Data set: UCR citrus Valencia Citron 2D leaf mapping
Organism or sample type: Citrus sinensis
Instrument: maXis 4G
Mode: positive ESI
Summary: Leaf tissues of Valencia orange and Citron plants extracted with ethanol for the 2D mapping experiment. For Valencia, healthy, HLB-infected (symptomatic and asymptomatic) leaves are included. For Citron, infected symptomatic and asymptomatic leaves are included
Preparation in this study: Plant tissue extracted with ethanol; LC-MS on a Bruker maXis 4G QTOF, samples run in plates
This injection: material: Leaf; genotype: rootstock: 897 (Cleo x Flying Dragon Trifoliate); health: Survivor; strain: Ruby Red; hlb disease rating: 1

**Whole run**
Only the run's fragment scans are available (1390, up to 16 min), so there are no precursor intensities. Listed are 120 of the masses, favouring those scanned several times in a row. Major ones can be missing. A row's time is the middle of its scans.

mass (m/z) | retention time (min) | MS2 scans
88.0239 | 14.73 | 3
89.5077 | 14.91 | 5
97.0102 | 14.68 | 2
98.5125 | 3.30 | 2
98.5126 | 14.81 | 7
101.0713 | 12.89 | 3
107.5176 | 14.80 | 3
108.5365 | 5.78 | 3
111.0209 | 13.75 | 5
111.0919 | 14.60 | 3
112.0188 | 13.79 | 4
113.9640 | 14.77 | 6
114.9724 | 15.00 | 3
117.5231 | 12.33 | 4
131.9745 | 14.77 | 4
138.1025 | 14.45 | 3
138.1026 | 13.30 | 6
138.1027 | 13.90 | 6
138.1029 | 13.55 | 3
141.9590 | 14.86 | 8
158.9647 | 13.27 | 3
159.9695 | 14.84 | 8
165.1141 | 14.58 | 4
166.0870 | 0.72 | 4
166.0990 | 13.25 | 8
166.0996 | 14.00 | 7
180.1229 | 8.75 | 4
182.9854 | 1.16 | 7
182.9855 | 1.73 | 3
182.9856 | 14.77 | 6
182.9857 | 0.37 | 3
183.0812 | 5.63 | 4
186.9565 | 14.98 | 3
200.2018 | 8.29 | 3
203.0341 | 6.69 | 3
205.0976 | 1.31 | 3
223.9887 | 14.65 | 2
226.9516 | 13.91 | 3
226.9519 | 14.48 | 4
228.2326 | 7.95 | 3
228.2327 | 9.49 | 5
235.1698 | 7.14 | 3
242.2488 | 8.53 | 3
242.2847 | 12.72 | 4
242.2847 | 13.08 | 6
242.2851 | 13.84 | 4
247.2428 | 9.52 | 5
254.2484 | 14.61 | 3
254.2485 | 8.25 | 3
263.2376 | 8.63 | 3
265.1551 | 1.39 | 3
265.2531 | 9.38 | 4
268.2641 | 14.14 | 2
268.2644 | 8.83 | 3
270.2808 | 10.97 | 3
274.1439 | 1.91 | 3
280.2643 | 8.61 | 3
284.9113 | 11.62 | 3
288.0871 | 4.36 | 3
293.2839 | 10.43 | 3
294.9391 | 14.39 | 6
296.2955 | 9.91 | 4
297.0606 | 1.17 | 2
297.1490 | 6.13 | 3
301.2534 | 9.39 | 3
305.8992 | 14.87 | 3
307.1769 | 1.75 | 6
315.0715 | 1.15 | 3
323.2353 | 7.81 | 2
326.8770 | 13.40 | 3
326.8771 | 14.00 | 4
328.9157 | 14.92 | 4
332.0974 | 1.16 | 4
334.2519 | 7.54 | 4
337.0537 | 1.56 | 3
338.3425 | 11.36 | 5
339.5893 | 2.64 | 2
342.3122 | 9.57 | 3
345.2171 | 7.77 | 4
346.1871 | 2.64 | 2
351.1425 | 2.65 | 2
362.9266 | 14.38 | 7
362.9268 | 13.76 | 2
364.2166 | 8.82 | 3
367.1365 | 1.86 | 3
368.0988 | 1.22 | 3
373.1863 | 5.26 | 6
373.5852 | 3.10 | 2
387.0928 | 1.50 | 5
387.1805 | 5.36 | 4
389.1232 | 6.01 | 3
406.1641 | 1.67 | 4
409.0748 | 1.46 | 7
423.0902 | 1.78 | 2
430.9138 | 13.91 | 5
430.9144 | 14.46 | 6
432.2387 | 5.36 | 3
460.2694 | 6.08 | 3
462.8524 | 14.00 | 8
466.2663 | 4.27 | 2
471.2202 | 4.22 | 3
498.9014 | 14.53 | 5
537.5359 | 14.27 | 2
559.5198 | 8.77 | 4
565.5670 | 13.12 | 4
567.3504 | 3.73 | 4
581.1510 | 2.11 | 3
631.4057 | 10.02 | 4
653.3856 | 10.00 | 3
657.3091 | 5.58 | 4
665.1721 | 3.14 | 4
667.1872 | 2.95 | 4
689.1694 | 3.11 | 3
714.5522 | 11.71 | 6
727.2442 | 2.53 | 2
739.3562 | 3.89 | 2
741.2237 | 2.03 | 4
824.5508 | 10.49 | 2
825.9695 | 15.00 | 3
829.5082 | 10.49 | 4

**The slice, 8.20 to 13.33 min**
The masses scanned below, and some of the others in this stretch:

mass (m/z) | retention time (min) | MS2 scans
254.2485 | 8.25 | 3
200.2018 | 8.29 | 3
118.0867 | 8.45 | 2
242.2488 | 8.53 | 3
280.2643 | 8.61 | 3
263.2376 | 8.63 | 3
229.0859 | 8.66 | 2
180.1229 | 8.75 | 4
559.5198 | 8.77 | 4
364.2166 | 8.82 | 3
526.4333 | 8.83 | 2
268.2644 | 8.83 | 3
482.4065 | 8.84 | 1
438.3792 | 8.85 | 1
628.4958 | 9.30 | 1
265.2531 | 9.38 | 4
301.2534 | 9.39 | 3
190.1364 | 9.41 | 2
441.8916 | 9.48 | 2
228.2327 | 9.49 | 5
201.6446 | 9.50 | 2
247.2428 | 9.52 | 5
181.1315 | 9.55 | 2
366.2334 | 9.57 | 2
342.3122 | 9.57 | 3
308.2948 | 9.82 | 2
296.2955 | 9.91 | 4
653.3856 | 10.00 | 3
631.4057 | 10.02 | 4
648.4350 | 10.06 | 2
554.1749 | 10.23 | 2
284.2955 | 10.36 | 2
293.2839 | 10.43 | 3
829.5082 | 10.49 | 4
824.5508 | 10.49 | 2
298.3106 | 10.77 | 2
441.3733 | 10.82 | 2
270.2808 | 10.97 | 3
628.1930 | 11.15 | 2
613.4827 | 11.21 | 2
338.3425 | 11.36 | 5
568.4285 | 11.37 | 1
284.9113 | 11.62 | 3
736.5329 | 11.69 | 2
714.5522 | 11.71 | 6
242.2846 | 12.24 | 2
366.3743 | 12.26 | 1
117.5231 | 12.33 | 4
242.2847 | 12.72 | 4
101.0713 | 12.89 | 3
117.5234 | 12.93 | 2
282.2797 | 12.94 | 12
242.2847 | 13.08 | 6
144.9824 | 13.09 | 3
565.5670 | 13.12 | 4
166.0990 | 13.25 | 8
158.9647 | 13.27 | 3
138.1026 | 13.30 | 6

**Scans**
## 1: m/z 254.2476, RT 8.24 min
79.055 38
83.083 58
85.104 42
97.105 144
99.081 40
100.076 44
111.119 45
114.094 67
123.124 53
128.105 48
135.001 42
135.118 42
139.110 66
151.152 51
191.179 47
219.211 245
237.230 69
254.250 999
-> A weak lead: FA 16:1 amide, C16H31NO, [M+H]+.

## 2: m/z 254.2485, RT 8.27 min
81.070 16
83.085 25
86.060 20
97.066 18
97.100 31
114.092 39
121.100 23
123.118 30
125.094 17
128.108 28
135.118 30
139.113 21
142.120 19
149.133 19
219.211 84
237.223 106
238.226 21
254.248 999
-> Composition C16H32NO+; not identified further. Class: Fatty Acyls.
Peaks:
- 81.070 = C6H9+ (C10H23NO lost)
- 83.085 = C6H11+ (C10H21NO lost)
- 86.060 = C4H8NO+ (C12H24 lost)
- 97.100 = C7H13+ (C9H19NO lost)
- 114.092 = C6H12NO+ (C10H20 lost)
- 121.100 = C9H13+
- 123.118 = C9H15+ (C7H17NO lost)
- 135.118 = C10H15+
- 219.211 = C16H27+ (H2O + NH3 lost)
- 254.248 = C16H32NO+ (precursor)

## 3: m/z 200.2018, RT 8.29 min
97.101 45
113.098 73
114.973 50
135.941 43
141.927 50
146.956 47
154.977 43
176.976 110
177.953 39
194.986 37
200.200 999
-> Best ion formula, uncertain: C12H26NO+. A better scan would help confirm this.

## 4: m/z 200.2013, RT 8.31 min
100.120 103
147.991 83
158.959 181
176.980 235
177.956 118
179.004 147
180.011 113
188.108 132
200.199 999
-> Best ion formula, uncertain: C12H26NO+.

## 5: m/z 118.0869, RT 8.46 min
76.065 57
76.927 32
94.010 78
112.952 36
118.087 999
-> Best ion formula, uncertain: C5H12NO2+.

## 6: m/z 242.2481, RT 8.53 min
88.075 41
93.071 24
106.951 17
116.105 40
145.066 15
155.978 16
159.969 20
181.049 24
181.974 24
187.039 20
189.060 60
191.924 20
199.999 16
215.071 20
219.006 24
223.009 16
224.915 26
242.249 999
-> By mass alone: 88.075 C4H10NO+.

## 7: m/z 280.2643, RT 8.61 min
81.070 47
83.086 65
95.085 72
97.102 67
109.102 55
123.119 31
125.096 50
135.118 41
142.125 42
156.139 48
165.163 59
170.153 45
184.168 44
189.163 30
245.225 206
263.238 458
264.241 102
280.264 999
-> A weak lead: FA 18:2 amide, C18H33NO, [M+H]+.
Peaks:
- 81.070 = C6H9+ (C12H25NO lost)
- 83.086 = C6H11+ (C12H23NO lost)
- 95.085 = C7H11+ (C11H23NO lost)
- 97.102 = C7H13+ (C11H21NO lost)
- 109.102 = C8H13+ (C10H21NO lost)
- 125.096 = C8H13O+ (C10H21N lost)
- 135.118 = C10H15+ (C8H19NO lost)
- 156.139 = C9H18NO+ (C9H16 lost)
- 165.163 = C12H21+ (C6H13NO lost)
- 170.153 = C10H20NO+ (C8H14 lost)
- 184.168 = C11H22NO+ (C7H12 lost)
- 245.225 = C18H29+ (H2O + NH3 lost)
- 263.238 = C18H31O+ (NH3 lost)
- 280.264 = C18H34NO+ (precursor)

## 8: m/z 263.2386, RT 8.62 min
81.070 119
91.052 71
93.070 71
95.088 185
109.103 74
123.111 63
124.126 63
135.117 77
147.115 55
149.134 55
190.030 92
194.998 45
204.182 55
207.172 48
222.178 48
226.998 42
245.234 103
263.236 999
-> Appears at about the same time as scan 7, and together they fit one molecule, C18H33NO, as [M+H]+ there and [M+H-NH3]+ here. That would make the ion C18H31O+.

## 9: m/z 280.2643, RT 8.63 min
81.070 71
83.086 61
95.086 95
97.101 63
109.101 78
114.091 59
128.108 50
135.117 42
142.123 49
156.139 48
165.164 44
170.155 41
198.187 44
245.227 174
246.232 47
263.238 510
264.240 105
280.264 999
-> Best ion formula, uncertain: C18H34NO+.
Peaks:
- 81.070 = C6H9+ (C12H25NO lost)
- 83.086 = C6H11+ (C12H23NO lost)
- 95.086 = C7H11+ (C11H23NO lost)
- 97.101 = C7H13+ (C11H21NO lost)
- 109.101 = C8H13+ (C10H21NO lost)
- 114.091 = C6H12NO+ (C12H22 lost)
- 128.108 = C7H14NO+ (C11H20 lost)
- 135.117 = C10H15+ (C8H19NO lost)
- 142.123 = C8H16NO+ (C10H18 lost)
- 156.139 = C9H18NO+ (C9H16 lost)
- 165.164 = C12H21+ (C6H13NO lost)
- 170.155 = C10H20NO+ (C8H14 lost)
- 198.187 = C12H24NO+ (C6H10 lost)
- 245.227 = C18H29+ (H2O + NH3 lost)
- 263.238 = C18H31O+ (NH3 lost)
- 280.264 = C18H34NO+ (precursor)

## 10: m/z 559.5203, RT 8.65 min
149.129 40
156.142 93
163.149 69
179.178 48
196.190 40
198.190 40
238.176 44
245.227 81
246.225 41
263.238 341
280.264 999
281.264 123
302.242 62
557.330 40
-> A weak lead: FA 18:2 amide, C18H33NO, [2M+H]+. This ion alone may not settle the call.
Peaks:
- 149.129 = C6H17N2O2+
- 163.149 = C12H19+
- 179.178 = C13H23+
- 245.227 = C18H29+
- 263.238 = C18H31O+
- 280.264 = C18H34NO+

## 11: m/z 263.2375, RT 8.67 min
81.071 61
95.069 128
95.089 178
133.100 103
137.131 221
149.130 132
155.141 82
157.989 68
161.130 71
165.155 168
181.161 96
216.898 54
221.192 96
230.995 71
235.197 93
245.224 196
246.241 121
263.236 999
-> Appears at about the same time as scan 7, and the two masses fit one molecule, C18H33NO, as [M+H]+ there and [M+H-NH3]+ here. So this ion is probably C18H31O+.

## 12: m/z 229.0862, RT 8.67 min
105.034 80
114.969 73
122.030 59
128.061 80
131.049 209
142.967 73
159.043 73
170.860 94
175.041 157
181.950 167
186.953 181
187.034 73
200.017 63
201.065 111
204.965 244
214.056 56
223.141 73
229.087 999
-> Composition C14H13O3+; not identified further. A better scan would help confirm this.

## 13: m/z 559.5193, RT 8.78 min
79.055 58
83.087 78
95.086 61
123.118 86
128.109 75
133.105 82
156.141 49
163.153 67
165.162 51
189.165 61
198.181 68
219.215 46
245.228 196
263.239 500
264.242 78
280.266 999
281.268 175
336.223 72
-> Best ion formula, uncertain: C36H67N2O2+. This ion alone may not settle the call.

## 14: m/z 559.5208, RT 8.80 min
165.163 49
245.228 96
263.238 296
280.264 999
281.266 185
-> Likely the lipid FA 18:2 amide (C18H33NO, [2M+H]+). This ion alone may not settle the call.
Peaks:
- 165.163 = C12H21+
- 245.228 = C18H29+
- 263.238 = C18H31O+
- 280.264 = C18H34NO+

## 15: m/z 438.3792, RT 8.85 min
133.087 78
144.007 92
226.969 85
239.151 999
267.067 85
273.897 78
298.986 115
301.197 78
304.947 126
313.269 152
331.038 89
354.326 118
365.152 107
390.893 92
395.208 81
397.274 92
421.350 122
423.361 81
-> Best ion formula, uncertain: C23H52NO6+. This spectrum alone may not be enough to confirm it.

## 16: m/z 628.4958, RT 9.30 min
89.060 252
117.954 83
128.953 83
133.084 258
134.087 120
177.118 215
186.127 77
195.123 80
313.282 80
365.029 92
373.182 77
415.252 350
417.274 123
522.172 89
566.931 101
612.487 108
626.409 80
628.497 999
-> By mass alone: 89.060 C4H9O2+. Commonly read as 89.060 (polyethylene glycol unit), though other structures fit.

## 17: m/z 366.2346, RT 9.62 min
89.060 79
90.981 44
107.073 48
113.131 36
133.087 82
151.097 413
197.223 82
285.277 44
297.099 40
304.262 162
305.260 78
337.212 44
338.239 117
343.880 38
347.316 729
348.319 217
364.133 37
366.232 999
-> Precursor loses CO to 338.239. By mass alone: 113.131 C8H17+, 89.060 C4H9O2+.

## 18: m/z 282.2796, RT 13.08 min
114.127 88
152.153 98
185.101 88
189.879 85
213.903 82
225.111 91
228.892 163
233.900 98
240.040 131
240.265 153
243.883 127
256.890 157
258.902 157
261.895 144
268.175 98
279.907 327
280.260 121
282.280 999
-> Best ion formula, uncertain: C18H36NO+. Possibly formed in the source. Much of the strong signal is not assigned to this ion.

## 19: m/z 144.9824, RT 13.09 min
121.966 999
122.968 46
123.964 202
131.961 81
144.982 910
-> Reads as inorganic or metal-containing ion.

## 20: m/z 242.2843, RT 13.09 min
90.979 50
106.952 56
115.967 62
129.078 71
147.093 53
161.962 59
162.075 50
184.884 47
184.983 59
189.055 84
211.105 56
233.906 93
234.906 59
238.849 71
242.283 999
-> Best ion formula, uncertain: C16H36N+.

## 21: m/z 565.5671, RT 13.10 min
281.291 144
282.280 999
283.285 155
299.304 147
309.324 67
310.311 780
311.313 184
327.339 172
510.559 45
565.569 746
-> Likely N-[2-(hexadecanoylamino)ethyl]octadecanamide, CCCCCCCCCCCCCCCCCC(=O)NCCNC(=O)CCCCCCCCCCCCCCC or a close isomer (C36H72N2O2, [M+H]+).
Peaks:
- 282.280 = C18H36NO+
- 299.304 = C18H39N2O+
- 309.324 = C20H41N2+
- 310.311 = C20H40NO+
- 327.339 = C20H43N2O+
- 510.559 = C34H72NO+ (C2HNO lost)
- 565.569 = C36H73N2O2+ (precursor)

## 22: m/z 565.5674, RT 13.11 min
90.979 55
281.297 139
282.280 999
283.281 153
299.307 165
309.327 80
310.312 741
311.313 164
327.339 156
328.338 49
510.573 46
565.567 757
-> Likely N-[2-(hexadecanoylamino)ethyl]octadecanamide, CCCCCCCCCCCCCCCCCC(=O)NCCNC(=O)CCCCCCCCCCCCCCC or a close isomer (C36H72N2O2, [M+H]+).
Peaks:
- 281.297 = C18H37N2+
- 282.280 = C18H36NO+
- 299.307 = C18H39N2O+
- 309.327 = C20H41N2+
- 310.312 = C20H40NO+
- 327.339 = C20H43N2O+
- 565.567 = C36H73N2O2+ (precursor)

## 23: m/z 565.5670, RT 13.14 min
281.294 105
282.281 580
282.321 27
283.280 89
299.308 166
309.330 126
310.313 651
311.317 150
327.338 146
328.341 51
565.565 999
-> Likely N-[2-(hexadecanoylamino)ethyl]octadecanamide, CCCCCCCCCCCCCCCCCC(=O)NCCNC(=O)CCCCCCCCCCCCCCC or a close isomer (C36H72N2O2, [M+H]+).
Peaks:
- 281.294 = C18H37N2+
- 282.281 = C18H36NO+
- 299.308 = C18H39N2O+
- 310.313 = C20H40NO+
- 327.338 = C20H43N2O+
- 565.565 = C36H73N2O2+ (precursor)

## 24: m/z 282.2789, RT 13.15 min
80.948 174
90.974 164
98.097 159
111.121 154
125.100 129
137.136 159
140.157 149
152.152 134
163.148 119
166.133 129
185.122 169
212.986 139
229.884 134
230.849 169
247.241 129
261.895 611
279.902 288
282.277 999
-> Best ion formula, uncertain: C18H36NO+. Possibly formed in the source. Much of the strong signal is not assigned to this ion.

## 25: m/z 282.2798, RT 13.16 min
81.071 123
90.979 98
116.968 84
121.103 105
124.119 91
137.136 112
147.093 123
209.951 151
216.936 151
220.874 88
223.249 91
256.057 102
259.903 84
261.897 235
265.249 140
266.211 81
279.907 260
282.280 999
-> Best ion formula, uncertain: C18H36NO+. A better scan would help confirm this. Much of the strong signal is not assigned to this ion.

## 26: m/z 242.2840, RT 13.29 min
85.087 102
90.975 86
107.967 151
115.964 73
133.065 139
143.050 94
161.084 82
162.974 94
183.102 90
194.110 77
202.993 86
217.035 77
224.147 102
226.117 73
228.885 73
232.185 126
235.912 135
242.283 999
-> Best ion formula, uncertain: C16H36N+.

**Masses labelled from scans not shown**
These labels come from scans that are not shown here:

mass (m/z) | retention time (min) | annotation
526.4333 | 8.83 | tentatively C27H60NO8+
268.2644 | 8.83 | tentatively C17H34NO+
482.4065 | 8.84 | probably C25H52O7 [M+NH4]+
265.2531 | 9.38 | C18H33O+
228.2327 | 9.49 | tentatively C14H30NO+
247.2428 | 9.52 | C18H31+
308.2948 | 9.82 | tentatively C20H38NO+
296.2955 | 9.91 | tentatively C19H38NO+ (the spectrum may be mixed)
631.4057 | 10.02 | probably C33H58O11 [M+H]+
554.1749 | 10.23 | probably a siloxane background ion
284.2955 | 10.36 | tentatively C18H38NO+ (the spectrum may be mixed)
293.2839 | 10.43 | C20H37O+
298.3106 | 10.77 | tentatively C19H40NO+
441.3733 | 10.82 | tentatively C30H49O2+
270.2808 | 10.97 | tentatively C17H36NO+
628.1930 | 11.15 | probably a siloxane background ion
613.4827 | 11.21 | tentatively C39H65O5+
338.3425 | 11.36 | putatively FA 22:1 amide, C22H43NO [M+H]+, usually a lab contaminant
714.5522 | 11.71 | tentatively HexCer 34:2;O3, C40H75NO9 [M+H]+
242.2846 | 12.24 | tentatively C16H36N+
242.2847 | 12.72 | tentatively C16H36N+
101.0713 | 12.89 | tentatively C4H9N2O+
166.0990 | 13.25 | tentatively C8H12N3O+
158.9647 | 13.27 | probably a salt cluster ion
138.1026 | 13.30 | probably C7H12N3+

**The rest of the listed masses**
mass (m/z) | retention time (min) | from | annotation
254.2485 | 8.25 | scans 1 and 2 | tentatively FA 16:1 amide, C16H31NO [M+H]+
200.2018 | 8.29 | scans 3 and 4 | tentatively C12H26NO+
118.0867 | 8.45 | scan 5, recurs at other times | tentatively C5H12NO2+ (perhaps background, or a peak's tail)
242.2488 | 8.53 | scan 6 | unknown
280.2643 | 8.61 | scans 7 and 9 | tentatively FA 18:2 amide, C18H33NO [M+H]+
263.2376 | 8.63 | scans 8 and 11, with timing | probably [M+H-NH3]+ of the molecule that gives 280.2643 (tentatively FA 18:2 amide)
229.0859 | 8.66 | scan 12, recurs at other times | probably C14H13O3+ (perhaps background, or a peak's tail)
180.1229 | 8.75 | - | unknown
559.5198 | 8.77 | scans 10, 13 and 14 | likely FA 18:2 amide, C18H33NO [2M+H]+
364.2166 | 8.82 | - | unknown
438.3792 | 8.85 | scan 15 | tentatively C23H52NO6+
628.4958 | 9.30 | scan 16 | unknown
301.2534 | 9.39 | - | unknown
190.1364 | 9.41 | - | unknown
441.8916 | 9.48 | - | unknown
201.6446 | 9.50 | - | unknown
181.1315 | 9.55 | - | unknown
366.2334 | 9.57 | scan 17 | unknown
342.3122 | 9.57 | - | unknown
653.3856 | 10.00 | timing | probably [M+Na]+ of the molecule that gives 631.4057 (C33H58O11)
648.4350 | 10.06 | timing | probably [M+NH4]+ of the molecule that gives 631.4057 (C33H58O11)
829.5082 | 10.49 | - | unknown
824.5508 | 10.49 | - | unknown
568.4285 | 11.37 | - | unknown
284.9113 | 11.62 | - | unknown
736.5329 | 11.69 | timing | probably [M+Na]+ of the molecule that gives 714.5522 (tentatively HexCer 34:2;O3)
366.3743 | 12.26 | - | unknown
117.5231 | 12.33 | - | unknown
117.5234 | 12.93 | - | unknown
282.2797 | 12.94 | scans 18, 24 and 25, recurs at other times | tentatively C18H36NO+ (the spectrum may be mixed) (perhaps background, or a peak's tail)
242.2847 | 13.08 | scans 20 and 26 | tentatively C16H36N+
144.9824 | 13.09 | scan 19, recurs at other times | probably an inorganic or metal-containing ion (perhaps background, or a peak's tail)
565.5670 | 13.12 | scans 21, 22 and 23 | likely N-[2-(hexadecanoylamino)ethyl]octadecanamide or an isomer, C36H72N2O2 [M+H]+, usually a lab contaminant

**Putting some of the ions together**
- At 8.61 min, 2 masses probably come from one molecule, tentatively FA 18:2 amide (C18H33NO): 280.2643 [M+H]+ and 263.2376 [M+H-NH3]+.
- At 10.02 min, 3 masses probably come from one molecule, C33H58O11: 631.4057 [M+H]+, 653.3856 [M+Na]+ and 648.4350 [M+NH4]+.
- At 11.71 min, 2 masses probably come from one molecule, tentatively HexCer 34:2;O3 (C40H75NO9): 714.5522 [M+H]+ and 736.5329 [M+Na]+.